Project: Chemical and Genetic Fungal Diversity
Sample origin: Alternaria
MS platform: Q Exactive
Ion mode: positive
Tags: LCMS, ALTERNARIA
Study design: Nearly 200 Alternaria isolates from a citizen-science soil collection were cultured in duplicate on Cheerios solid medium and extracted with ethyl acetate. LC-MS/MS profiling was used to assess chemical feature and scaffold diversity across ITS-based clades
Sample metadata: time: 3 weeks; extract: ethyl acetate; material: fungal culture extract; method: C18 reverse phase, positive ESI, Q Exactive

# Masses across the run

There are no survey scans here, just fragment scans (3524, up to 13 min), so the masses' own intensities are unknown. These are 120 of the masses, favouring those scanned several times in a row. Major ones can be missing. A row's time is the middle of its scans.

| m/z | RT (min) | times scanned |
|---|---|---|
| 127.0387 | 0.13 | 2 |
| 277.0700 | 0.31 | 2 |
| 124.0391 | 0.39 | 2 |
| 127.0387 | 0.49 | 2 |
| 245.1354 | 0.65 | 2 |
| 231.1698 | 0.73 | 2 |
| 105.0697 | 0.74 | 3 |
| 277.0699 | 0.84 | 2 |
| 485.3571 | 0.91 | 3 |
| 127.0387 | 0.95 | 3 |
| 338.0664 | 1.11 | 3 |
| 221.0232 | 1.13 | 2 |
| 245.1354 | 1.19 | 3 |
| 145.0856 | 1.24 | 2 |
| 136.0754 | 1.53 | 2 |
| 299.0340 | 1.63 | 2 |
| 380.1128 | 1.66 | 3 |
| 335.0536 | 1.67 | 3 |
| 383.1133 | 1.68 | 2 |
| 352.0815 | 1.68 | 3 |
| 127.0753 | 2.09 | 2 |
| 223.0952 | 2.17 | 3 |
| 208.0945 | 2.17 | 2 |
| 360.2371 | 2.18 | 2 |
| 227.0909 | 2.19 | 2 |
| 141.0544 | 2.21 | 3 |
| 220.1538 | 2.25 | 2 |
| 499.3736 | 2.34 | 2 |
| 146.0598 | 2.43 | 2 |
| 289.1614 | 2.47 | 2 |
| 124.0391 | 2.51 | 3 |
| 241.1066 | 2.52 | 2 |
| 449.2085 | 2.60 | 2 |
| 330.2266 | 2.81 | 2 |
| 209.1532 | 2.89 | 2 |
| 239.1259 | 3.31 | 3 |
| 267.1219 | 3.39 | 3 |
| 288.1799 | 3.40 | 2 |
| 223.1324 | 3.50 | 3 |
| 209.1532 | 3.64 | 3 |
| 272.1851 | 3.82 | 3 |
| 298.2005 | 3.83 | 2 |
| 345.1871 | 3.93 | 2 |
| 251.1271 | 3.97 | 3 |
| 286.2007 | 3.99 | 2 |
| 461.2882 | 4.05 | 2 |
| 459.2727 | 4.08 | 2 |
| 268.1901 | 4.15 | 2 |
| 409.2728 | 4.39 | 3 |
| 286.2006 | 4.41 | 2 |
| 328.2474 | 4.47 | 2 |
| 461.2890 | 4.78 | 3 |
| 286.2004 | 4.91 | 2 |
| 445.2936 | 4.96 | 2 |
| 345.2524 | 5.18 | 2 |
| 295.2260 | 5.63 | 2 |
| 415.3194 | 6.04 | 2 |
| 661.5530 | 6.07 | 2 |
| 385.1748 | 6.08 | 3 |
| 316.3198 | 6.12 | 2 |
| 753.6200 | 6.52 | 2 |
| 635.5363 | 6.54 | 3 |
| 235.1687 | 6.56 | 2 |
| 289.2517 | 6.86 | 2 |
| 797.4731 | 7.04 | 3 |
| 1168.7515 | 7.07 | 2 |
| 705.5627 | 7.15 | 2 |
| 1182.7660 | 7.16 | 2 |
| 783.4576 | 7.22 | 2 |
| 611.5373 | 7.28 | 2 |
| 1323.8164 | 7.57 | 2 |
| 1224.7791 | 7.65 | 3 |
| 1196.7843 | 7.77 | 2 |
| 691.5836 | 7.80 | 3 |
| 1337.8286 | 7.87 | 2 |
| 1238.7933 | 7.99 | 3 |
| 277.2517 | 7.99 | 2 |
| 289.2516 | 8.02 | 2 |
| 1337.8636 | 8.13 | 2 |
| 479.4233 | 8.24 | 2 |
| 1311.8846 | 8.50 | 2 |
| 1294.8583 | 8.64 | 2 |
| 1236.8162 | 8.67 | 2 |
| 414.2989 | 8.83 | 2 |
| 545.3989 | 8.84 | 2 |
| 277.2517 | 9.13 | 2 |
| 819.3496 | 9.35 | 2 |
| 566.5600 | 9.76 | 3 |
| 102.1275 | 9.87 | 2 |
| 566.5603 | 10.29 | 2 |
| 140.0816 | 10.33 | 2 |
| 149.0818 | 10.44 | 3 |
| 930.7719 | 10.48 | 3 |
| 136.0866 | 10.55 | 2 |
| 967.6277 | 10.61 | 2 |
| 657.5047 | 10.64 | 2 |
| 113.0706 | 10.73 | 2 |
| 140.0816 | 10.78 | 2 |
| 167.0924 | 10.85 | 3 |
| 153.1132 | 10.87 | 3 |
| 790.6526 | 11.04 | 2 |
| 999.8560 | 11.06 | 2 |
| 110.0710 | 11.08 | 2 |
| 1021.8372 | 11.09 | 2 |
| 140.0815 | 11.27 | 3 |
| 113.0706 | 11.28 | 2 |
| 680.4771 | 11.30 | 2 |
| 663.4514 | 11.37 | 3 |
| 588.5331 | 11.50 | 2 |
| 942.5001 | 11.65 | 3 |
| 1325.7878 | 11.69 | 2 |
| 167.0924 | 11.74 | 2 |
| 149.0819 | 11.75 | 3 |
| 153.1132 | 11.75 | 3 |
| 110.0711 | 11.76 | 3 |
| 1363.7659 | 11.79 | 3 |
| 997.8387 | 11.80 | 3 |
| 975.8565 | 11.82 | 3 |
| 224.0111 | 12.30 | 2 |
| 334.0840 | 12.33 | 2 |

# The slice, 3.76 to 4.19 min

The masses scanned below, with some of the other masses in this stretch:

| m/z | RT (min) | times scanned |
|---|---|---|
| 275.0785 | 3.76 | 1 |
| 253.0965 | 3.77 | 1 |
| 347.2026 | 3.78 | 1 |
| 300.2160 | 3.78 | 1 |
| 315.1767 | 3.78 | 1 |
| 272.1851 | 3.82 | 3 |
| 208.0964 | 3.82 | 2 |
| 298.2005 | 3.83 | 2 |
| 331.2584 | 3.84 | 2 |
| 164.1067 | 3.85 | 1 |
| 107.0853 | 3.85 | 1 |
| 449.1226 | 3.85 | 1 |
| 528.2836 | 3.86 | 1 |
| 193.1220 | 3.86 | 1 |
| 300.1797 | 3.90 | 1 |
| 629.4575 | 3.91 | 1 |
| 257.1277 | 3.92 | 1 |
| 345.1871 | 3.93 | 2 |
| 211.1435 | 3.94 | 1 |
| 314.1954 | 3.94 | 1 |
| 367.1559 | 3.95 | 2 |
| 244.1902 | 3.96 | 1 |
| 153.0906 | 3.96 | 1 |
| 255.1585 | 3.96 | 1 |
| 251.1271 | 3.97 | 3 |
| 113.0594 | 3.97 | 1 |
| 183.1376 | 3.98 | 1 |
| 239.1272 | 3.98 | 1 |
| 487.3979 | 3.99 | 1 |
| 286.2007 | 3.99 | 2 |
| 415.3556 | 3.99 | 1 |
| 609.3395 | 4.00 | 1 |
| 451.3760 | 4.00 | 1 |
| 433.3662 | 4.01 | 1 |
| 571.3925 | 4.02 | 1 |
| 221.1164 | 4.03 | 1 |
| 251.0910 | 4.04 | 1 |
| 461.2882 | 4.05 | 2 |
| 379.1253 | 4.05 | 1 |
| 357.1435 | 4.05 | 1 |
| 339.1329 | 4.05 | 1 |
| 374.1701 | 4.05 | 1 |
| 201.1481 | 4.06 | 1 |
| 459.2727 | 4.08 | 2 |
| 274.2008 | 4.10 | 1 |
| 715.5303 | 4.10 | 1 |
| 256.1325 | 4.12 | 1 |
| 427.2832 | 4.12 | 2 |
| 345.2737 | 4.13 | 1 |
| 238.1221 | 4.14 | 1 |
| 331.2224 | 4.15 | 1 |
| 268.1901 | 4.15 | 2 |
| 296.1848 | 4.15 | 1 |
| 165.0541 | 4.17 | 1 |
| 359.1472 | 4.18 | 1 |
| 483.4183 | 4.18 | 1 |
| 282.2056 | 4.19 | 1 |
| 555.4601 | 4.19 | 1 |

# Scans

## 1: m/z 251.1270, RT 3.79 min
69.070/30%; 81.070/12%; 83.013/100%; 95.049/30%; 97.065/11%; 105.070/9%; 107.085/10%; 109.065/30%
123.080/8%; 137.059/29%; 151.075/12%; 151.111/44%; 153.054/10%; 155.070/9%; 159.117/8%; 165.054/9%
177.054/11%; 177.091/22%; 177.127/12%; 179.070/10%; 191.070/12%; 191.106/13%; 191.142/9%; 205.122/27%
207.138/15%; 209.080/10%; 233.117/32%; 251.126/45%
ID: Likely formula C14H18O4 ([M+H]+, ion C14H19O4+).
Peak formulas, by exact mass:
251.126 C14H19O4+ (precursor)
233.117 C14H17O3+
209.080 C11H13O4+
207.138 C13H19O2+
205.122 C13H17O2+
191.106 C12H15O2+
191.070 C11H11O3+
179.070 C10H11O3+
177.127 C12H17O+
177.091 C11H13O2+
177.054 C10H9O3+
165.054 C9H9O3+
159.117 C12H15+
155.070 C8H11O3+
153.054 C8H9O3+
151.111 C10H15O+
151.075 C9H11O2+
137.059 C8H9O2+
123.080 C8H11O+
109.065 C7H9O+
107.085 C8H11+
105.070 C8H9+
97.065 C6H9O+
95.049 C6H7O+
83.013 C4H3O2+
81.070 C6H9+
69.070 C5H9+
Structure candidates for C14H18O4 [M+H]+, most likely first:
CC=CCCC(=O)C1=CC(C)(O)C(=O)C(C)=C1O, p=0.09
Vertinolide, CC=CC=CC(=O)CCC1(C)OC(=O)C(C)=C1O, p=0.07
none of these, p=0.84

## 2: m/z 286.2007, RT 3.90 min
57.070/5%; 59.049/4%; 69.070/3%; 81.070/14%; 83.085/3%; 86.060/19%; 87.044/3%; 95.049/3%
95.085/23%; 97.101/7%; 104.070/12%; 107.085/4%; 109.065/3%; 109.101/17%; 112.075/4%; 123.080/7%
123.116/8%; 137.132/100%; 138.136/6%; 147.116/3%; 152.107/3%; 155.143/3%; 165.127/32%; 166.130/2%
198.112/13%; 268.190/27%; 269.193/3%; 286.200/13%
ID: The ion is C15H28NO4+.
Peak formulas, by exact mass:
286.200 C15H28NO4+ (precursor)
268.190 C15H26NO3+
198.112 C10H16NO3+
165.127 C11H17O+
137.132 C10H17+
123.080 C8H11O+
109.101 C8H13+
107.085 C8H11+
104.070 C4H10NO2+
97.101 C7H13+
95.085 C7H11+
86.060 C4H8NO+
81.070 C6H9+
59.049 C3H7O+
57.070 C4H9+

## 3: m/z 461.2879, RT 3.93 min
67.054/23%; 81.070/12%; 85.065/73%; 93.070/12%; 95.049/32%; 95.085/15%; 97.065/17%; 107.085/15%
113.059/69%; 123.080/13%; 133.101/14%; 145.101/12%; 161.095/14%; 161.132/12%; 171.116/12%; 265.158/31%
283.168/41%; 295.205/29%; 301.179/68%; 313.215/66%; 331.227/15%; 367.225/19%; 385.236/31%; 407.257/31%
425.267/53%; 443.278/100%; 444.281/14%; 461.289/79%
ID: The ion is C27H41O6+.
Peak formulas, by exact mass:
461.289 C27H41O6+ (precursor)
443.278 C27H39O5+
425.267 C27H37O4+
407.257 C27H35O3+
385.236 C24H33O4+
367.225 C24H31O3+
331.227 C21H31O3+
313.215 C21H29O2+
301.179 C19H25O3+
295.205 C21H27O+
283.168 C19H23O2+
171.116 C13H15+
161.132 C12H17+
161.095 C11H13O+
145.101 C11H13+
133.101 C10H13+
123.080 C8H11O+
113.059 C6H9O2+
107.085 C8H11+
97.065 C6H9O+
95.085 C7H11+
95.049 C6H7O+
93.070 C7H9+
85.065 C5H9O+
81.070 C6H9+
67.054 C5H7+

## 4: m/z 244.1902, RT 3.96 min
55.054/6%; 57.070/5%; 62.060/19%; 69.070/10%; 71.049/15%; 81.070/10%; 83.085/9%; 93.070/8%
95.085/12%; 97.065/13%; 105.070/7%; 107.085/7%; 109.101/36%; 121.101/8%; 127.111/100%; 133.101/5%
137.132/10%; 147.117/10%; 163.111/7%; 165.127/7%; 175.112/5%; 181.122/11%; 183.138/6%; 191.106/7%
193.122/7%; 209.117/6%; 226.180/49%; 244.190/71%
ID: Ion formula probably C13H26NO3+.
Peak formulas, by exact mass:
244.190 C13H26NO3+ (precursor)
226.180 C13H24NO2+
183.138 C11H19O2+
181.122 C11H17O2+
165.127 C11H17O+
163.111 C11H15O+
147.117 C11H15+
137.132 C10H17+
133.101 C10H13+
127.111 C8H15O+
109.101 C8H13+
107.085 C8H11+
105.070 C8H9+
97.065 C6H9O+
95.085 C7H11+
93.070 C7H9+
83.085 C6H11+
81.070 C6H9+
71.049 C4H7O+
69.070 C5H9+
62.060 C2H8NO+
57.070 C4H9+
55.054 C4H7+

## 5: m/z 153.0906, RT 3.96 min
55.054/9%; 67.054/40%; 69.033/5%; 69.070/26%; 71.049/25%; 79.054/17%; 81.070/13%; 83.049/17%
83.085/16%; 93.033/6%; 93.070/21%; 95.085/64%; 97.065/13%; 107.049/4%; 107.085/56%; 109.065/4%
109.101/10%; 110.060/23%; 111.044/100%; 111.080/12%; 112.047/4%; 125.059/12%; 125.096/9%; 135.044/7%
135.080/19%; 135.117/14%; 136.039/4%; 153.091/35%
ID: The ion is C9H13O2+.
Peak formulas, by exact mass:
153.091 C9H13O2+ (precursor)
135.080 C9H11O+
125.096 C8H13O+
125.059 C7H9O2+
111.080 C7H11O+
111.044 C6H7O2+
109.101 C8H13+
109.065 C7H9O+
107.085 C8H11+
107.049 C7H7O+
97.065 C6H9O+
95.085 C7H11+
93.070 C7H9+
93.033 C6H5O+
83.085 C6H11+
83.049 C5H7O+
81.070 C6H9+
79.054 C6H7+
71.049 C4H7O+
69.070 C5H9+
69.033 C4H5O+
67.054 C5H7+
55.054 C4H7+

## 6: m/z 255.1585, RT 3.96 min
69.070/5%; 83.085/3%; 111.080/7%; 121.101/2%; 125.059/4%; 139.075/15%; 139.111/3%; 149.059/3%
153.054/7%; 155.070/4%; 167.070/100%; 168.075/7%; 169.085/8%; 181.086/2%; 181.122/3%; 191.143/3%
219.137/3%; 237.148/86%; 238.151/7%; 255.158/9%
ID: The ion is C14H23O4+.
Peak formulas, by exact mass:
255.158 C14H23O4+ (precursor)
237.148 C14H21O3+
169.085 C9H13O3+
167.070 C9H11O3+
155.070 C8H11O3+
153.054 C8H9O3+
139.075 C8H11O2+
125.059 C7H9O2+
111.080 C7H11O+
69.070 C5H9+

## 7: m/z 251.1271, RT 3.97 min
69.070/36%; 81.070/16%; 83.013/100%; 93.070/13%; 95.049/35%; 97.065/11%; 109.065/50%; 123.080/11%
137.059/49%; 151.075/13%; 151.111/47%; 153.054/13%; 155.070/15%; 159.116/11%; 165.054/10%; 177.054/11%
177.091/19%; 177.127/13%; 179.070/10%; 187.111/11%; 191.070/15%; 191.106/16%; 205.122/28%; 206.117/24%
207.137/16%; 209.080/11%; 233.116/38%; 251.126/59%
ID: The ion is C14H19O4+.
Peak formulas, by exact mass:
251.126 C14H19O4+ (precursor)
233.116 C14H17O3+
209.080 C11H13O4+
207.137 C13H19O2+
205.122 C13H17O2+
191.106 C12H15O2+
191.070 C11H11O3+
187.111 C13H15O+
179.070 C10H11O3+
177.127 C12H17O+
177.091 C11H13O2+
177.054 C10H9O3+
165.054 C9H9O3+
159.116 C12H15+
155.070 C8H11O3+
153.054 C8H9O3+
151.111 C10H15O+
151.075 C9H11O2+
137.059 C8H9O2+
123.080 C8H11O+
109.065 C7H9O+
97.065 C6H9O+
95.049 C6H7O+
93.070 C7H9+
83.013 C4H3O2+
81.070 C6H9+
69.070 C5H9+

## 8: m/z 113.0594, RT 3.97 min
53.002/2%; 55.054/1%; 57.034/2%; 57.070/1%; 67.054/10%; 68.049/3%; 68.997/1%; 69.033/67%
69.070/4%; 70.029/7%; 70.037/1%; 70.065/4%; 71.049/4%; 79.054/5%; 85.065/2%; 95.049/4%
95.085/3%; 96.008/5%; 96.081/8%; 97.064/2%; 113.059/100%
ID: The ion is C6H9O2+.
Peak formulas, by exact mass:
113.059 C6H9O2+ (precursor)
95.049 C6H7O+
71.049 C4H7O+
69.070 C5H9+
69.033 C4H5O+
67.054 C5H7+
Structure candidates for C6H10O3 [M+H-H2O]+, most likely first:
(Hydroxyethyl)methacrylate, C=C(C)C(=O)OCCO, p=0.39
none of these, p=0.61

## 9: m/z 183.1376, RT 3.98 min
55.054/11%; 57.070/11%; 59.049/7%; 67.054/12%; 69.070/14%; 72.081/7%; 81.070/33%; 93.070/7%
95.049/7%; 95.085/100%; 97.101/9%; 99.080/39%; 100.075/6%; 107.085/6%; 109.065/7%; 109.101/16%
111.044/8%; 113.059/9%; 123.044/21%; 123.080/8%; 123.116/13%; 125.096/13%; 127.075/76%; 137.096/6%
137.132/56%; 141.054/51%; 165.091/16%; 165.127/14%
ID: Likely formula C11H18O2 ([M+H]+, ion C11H19O2+).
Peak formulas, by exact mass:
165.127 C11H17O+
137.132 C10H17+
137.096 C9H13O+
127.075 C7H11O2+
125.096 C8H13O+
123.080 C8H11O+
113.059 C6H9O2+
111.044 C6H7O2+
109.101 C8H13+
109.065 C7H9O+
107.085 C8H11+
99.080 C6H11O+
97.101 C7H13+
95.085 C7H11+
95.049 C6H7O+
93.070 C7H9+
81.070 C6H9+
69.070 C5H9+
67.054 C5H7+
59.049 C3H7O+
57.070 C4H9+
55.054 C4H7+

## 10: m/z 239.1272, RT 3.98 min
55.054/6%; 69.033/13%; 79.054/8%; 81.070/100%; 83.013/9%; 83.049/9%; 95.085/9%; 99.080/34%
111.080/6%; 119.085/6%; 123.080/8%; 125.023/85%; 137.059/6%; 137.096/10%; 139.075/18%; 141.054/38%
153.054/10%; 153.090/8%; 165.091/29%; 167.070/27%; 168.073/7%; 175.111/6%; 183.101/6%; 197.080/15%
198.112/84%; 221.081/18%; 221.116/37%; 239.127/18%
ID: Likely formula C13H18O4 ([M+H]+, ion C13H19O4+).
Peak formulas, by exact mass:
239.127 C13H19O4+ (precursor)
221.116 C13H17O3+
197.080 C10H13O4+
183.101 C10H15O3+
175.111 C12H15O+
167.070 C9H11O3+
165.091 C10H13O2+
153.090 C9H13O2+
153.054 C8H9O3+
141.054 C7H9O3+
139.075 C8H11O2+
137.096 C9H13O+
137.059 C8H9O2+
125.023 C6H5O3+
123.080 C8H11O+
119.085 C9H11+
111.080 C7H11O+
99.080 C6H11O+
95.085 C7H11+
83.049 C5H7O+
83.013 C4H3O2+
81.070 C6H9+
79.054 C6H7+
69.033 C4H5O+
55.054 C4H7+
Structure candidates for C13H18O4 [M+H]+, most likely first:
CC=CCCC(O)Cc1cc(O)c(C)c(=O)o1, p=0.14
none of these, p=0.86

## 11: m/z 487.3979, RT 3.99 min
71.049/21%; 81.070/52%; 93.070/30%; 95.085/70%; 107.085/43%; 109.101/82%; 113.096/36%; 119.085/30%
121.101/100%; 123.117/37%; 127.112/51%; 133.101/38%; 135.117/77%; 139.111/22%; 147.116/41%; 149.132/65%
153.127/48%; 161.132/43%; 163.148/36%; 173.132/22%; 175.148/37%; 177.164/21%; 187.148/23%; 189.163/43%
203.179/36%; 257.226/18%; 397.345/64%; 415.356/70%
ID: Likely formula C28H54O6 ([M+H]+, ion C28H55O6+). Likely class: Prenol lipids.
Peak formulas, by exact mass:
415.356 C28H47O2+
397.345 C28H45O+
257.226 C19H29+
203.179 C15H23+
189.163 C14H21+
187.148 C14H19+
177.164 C13H21+
175.148 C13H19+
173.132 C13H17+
163.148 C12H19+
161.132 C12H17+
153.127 C10H17O+
149.132 C11H17+
147.116 C11H15+
139.111 C9H15O+
135.117 C10H15+
133.101 C10H13+
127.112 C8H15O+
119.085 C9H11+
113.096 C7H13O+
109.101 C8H13+
107.085 C8H11+
95.085 C7H11+
93.070 C7H9+
81.070 C6H9+
71.049 C4H7O+

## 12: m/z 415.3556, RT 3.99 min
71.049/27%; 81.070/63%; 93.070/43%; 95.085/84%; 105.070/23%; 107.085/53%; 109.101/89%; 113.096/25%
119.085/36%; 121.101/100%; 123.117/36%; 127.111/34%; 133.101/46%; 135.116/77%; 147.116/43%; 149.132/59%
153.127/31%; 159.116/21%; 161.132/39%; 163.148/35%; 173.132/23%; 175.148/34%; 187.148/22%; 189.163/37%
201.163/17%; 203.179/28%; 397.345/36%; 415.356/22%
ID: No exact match. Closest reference: 24(S)-hydroxycholesterol, CC(C)C(O)CCC(C)C1CCC2C3CC=C4CC(O)CCC4(C)C3CCC12C ([M+H-H2O]+ 385.3465), shifted by +30.0106 (+CH2O). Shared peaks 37, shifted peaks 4. Ion formula C28H47O2+.
Peak formulas, by exact mass:
415.356 C28H47O2+ (precursor)
397.345 C28H45O+
203.179 C15H23+
201.163 C15H21+
189.163 C14H21+
187.148 C14H19+
175.148 C13H19+
173.132 C13H17+
163.148 C12H19+
161.132 C12H17+
159.116 C12H15+
153.127 C10H17O+
149.132 C11H17+
147.116 C11H15+
135.116 C10H15+
133.101 C10H13+
127.111 C8H15O+
119.085 C9H11+
113.096 C7H13O+
109.101 C8H13+
107.085 C8H11+
105.070 C8H9+
95.085 C7H11+
93.070 C7H9+
81.070 C6H9+
71.049 C4H7O+

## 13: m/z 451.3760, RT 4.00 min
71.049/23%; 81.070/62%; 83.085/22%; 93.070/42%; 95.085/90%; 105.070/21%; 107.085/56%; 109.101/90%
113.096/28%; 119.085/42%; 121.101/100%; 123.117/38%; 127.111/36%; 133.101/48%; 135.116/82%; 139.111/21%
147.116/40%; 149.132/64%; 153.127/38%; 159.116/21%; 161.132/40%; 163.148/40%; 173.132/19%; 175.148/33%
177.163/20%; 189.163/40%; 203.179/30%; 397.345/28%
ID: Appears at about the same time as scan 11, and the two masses fit one molecule, C28H54O6, as [M+H]+ there and [M+H-2H2O]+ here. That would make the ion C28H51O4+.
Peak formulas, by exact mass:
397.345 C28H45O+
203.179 C15H23+
189.163 C14H21+
177.163 C13H21+
175.148 C13H19+
173.132 C13H17+
163.148 C12H19+
161.132 C12H17+
159.116 C12H15+
153.127 C10H17O+
149.132 C11H17+
147.116 C11H15+
139.111 C9H15O+
135.116 C10H15+
133.101 C10H13+
127.111 C8H15O+
119.085 C9H11+
113.096 C7H13O+
109.101 C8H13+
107.085 C8H11+
105.070 C8H9+
95.085 C7H11+
93.070 C7H9+
83.085 C6H11+
81.070 C6H9+
71.049 C4H7O+

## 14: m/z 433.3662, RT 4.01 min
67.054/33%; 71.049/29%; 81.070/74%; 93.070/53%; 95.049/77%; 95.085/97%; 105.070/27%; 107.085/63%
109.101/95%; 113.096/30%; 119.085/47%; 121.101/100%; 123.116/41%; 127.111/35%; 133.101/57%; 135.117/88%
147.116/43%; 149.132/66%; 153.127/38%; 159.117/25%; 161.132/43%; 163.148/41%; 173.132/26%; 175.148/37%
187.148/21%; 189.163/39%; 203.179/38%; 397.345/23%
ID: The ion is C28H49O3+.
Peak formulas, by exact mass:
397.345 C28H45O+
203.179 C15H23+
189.163 C14H21+
187.148 C14H19+
175.148 C13H19+
173.132 C13H17+
163.148 C12H19+
161.132 C12H17+
159.117 C12H15+
153.127 C10H17O+
149.132 C11H17+
147.116 C11H15+
135.117 C10H15+
133.101 C10H13+
127.111 C8H15O+
119.085 C9H11+
113.096 C7H13O+
109.101 C8H13+
107.085 C8H11+
105.070 C8H9+
95.085 C7H11+
95.049 C6H7O+
93.070 C7H9+
81.070 C6H9+
71.049 C4H7O+
67.054 C5H7+

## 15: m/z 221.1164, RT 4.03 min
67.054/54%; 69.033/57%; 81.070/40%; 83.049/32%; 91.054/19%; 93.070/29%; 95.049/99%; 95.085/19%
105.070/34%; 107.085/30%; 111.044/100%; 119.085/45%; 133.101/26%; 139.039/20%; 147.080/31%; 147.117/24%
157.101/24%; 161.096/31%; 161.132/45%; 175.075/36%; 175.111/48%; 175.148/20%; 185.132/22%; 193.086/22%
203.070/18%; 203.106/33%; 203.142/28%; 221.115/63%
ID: Elutes with scan 10, and together they fit one molecule, C13H18O4, as [M+H]+ there and [M+H-H2O]+ here. So this ion is probably C13H17O3+.
Peak formulas, by exact mass:
221.115 C13H17O3+ (precursor)
203.106 C13H15O2+
193.086 C11H13O3+
175.111 C12H15O+
175.075 C11H11O2+
161.096 C11H13O+
157.101 C12H13+
147.117 C11H15+
147.080 C10H11O+
139.039 C7H7O3+
133.101 C10H13+
119.085 C9H11+
111.044 C6H7O2+
107.085 C8H11+
105.070 C8H9+
95.085 C7H11+
95.049 C6H7O+
93.070 C7H9+
91.054 C7H7+
83.049 C5H7O+
81.070 C6H9+
69.033 C4H5O+
67.054 C5H7+

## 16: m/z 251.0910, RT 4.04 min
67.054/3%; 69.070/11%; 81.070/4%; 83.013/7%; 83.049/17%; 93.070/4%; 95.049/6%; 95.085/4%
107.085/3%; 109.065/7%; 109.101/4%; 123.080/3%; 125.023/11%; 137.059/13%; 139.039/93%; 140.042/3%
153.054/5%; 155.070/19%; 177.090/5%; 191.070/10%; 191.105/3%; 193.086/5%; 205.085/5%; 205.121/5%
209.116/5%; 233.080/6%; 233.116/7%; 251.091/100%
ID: The ion is C13H15O5+.
Peak formulas, by exact mass:
251.091 C13H15O5+ (precursor)
233.080 C13H13O4+
205.085 C12H13O3+
193.086 C11H13O3+
191.070 C11H11O3+
177.090 C11H13O2+
155.070 C8H11O3+
153.054 C8H9O3+
139.039 C7H7O3+
137.059 C8H9O2+
125.023 C6H5O3+
109.065 C7H9O+
95.085 C7H11+
95.049 C6H7O+
93.070 C7H9+
83.049 C5H7O+
83.013 C4H3O2+
81.070 C6H9+
69.070 C5H9+

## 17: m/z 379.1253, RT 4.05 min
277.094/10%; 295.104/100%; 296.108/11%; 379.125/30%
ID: The ion is C19H20N2NaO5+. Another ion of the same compound would help confirm this.
Peak formulas, by exact mass:
379.125 C19H20N2NaO5+ (precursor)
295.104 C15H16N2NaO3+
277.094 C15H14N2NaO2+

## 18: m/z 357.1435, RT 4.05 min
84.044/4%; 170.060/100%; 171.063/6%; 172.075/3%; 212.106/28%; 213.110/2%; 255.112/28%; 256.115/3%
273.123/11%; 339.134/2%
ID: Ion formula probably C19H21N2O5+.
Peak formulas, by exact mass:
273.123 C15H17N2O3+
255.112 C15H15N2O2+
212.106 C14H14NO+
170.060 C11H8NO+
84.044 C4H6NO+
Structure candidates for C19H20N2O5 [M+H]+, most likely first:
CC(=O)CC(=O)N1C(=O)C2C(Cc3cccc4c3C2(O)C(=O)N4)C1(C)C (in silico), p=0.15
none of these, p=0.85

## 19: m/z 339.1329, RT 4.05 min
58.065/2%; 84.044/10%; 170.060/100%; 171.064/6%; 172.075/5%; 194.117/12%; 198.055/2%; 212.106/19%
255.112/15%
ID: Ion formula probably C19H19N2O4+.
Peak formulas, by exact mass:
255.112 C15H15N2O2+
212.106 C14H14NO+
172.075 C11H10NO+
170.060 C11H8NO+
84.044 C4H6NO+

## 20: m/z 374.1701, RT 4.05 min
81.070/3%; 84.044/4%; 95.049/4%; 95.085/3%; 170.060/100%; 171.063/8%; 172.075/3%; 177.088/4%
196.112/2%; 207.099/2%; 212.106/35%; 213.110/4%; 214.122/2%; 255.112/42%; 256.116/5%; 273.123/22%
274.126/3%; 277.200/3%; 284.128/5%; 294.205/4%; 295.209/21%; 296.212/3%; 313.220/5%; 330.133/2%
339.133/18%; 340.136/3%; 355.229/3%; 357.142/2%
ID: The ion is C19H24N3O5+.
Peak formulas, by exact mass:
339.133 C19H19N2O4+
284.128 C17H18NO3+
273.123 C15H17N2O3+
255.112 C15H15N2O2+
212.106 C14H14NO+
170.060 C11H8NO+

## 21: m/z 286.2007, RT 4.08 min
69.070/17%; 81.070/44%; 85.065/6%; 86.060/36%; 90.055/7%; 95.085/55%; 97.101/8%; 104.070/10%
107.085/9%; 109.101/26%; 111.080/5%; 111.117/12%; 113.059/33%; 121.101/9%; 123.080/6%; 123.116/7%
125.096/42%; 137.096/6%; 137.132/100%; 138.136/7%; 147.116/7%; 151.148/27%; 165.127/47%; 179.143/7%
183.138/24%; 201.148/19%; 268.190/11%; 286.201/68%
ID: The ion is C15H28NO4+.
Peak formulas, by exact mass:
286.201 C15H28NO4+ (precursor)
268.190 C15H26NO3+
201.148 C11H21O3+
183.138 C11H19O2+
179.143 C12H19O+
165.127 C11H17O+
151.148 C11H19+
147.116 C11H15+
137.132 C10H17+
137.096 C9H13O+
125.096 C8H13O+
123.080 C8H11O+
113.059 C6H9O2+
111.117 C8H15+
111.080 C7H11O+
109.101 C8H13+
107.085 C8H11+
104.070 C4H10NO2+
97.101 C7H13+
95.085 C7H11+
90.055 C3H8NO2+
86.060 C4H8NO+
85.065 C5H9O+
81.070 C6H9+
69.070 C5H9+

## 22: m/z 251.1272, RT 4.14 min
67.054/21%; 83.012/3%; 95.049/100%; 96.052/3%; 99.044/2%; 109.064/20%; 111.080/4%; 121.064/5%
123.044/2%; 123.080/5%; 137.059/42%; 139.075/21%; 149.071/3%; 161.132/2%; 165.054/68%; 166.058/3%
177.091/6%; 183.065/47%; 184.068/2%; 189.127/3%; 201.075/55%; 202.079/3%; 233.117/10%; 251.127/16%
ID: Likely formula C14H18O4 ([M+H]+, ion C14H19O4+).
Peak formulas, by exact mass:
251.127 C14H19O4+ (precursor)
233.117 C14H17O3+
183.065 C9H11O4+
177.091 C11H13O2+
165.054 C9H9O3+
139.075 C8H11O2+
137.059 C8H9O2+
123.080 C8H11O+
121.064 C8H9O+
109.064 C7H9O+
95.049 C6H7O+
67.054 C5H7+

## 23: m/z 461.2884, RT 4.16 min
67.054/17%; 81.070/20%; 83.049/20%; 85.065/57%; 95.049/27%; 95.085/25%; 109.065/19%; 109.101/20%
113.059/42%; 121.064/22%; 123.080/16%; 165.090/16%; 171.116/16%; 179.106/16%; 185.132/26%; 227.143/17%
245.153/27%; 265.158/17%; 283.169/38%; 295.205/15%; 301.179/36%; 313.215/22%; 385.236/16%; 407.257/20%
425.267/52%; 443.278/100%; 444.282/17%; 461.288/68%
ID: The ion is C27H41O6+. This scan alone may not settle the call.
Peak formulas, by exact mass:
461.288 C27H41O6+ (precursor)
443.278 C27H39O5+
425.267 C27H37O4+
407.257 C27H35O3+
385.236 C24H33O4+
313.215 C21H29O2+
301.179 C19H25O3+
295.205 C21H27O+
283.169 C19H23O2+
245.153 C16H21O2+
227.143 C16H19O+
185.132 C14H17+
179.106 C11H15O2+
171.116 C13H15+
165.090 C10H13O2+
123.080 C8H11O+
121.064 C8H9O+
113.059 C6H9O2+
109.101 C8H13+
109.065 C7H9O+
95.085 C7H11+
95.049 C6H7O+
85.065 C5H9O+
83.049 C5H7O+
81.070 C6H9+
67.054 C5H7+

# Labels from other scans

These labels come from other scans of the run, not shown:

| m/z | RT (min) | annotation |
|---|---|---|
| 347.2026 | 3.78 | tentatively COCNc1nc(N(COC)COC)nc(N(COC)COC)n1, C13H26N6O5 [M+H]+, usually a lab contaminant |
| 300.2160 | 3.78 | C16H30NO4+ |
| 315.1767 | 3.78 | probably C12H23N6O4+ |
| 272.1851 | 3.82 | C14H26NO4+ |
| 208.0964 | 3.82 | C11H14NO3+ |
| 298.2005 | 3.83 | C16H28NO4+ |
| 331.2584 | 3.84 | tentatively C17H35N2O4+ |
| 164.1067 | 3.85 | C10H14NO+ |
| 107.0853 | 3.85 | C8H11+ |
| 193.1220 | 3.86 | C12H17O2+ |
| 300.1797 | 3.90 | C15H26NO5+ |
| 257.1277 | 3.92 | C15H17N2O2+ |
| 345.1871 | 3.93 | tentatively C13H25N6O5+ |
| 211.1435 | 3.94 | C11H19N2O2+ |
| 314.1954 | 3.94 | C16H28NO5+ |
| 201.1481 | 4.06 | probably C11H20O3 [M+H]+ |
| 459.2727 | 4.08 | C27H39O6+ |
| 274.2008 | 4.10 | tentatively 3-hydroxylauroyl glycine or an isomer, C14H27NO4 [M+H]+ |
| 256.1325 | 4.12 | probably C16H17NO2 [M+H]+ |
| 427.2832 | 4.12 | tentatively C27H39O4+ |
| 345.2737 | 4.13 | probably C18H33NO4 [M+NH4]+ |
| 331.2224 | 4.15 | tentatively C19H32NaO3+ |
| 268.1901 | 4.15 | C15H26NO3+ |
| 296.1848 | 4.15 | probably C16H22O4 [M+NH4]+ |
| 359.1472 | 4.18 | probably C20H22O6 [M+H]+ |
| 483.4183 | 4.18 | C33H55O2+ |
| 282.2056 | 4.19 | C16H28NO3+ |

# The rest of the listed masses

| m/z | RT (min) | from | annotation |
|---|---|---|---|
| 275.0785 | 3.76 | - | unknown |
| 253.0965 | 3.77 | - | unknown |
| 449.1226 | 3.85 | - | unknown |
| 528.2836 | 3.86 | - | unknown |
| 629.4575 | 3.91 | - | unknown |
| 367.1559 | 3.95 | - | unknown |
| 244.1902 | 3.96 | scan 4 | tentatively C13H26NO3+ |
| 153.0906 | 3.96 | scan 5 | C9H13O2+ |
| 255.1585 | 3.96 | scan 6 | C14H23O4+ |
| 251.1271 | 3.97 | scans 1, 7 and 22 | probably C14H18O4 [M+H]+ |
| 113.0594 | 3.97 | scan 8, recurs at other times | C6H9O2+ (perhaps background, or a peak's tail) |
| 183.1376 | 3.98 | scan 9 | probably C11H18O2 [M+H]+ |
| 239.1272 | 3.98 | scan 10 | probably C13H18O4 [M+H]+ |
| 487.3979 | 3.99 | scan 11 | probably C28H54O6 [M+H]+ |
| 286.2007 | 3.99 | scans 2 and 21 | C15H28NO4+ |
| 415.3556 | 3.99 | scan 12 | C28H47O2+ |
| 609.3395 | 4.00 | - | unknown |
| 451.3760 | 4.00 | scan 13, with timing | probably [M+H-2H2O]+ of the molecule that gives 487.3979 (C28H54O6) |
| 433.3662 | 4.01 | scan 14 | C28H49O3+ |
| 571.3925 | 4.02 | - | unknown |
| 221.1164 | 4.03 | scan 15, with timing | probably [M+H-H2O]+ of the molecule that gives 239.1272 (C13H18O4) |
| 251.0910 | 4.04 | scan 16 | C13H15O5+ |
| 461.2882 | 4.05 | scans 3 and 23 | C27H41O6+ |
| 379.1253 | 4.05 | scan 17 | probably C19H20N2NaO5+ |
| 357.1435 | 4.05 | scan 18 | tentatively C19H21N2O5+ |
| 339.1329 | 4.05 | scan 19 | tentatively C19H19N2O4+ |
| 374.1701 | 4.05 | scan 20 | C19H24N3O5+ |
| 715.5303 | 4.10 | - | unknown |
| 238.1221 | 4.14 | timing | probably [M+H-H2O]+ of the molecule that gives 256.1325 (C16H17NO2) |
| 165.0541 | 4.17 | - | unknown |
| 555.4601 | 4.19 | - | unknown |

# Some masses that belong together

- At 3.98 min, 2 masses probably come from one molecule, C13H18O4: 239.1272 [M+H]+ and 221.1164 [M+H-H2O]+.
- At 3.99 min, 2 masses probably come from one molecule, C28H54O6: 487.3979 [M+H]+ and 451.3760 [M+H-2H2O]+.
- At 4.12 min, 2 masses probably come from one molecule, C16H17NO2: 256.1325 [M+H]+ and 238.1221 [M+H-H2O]+.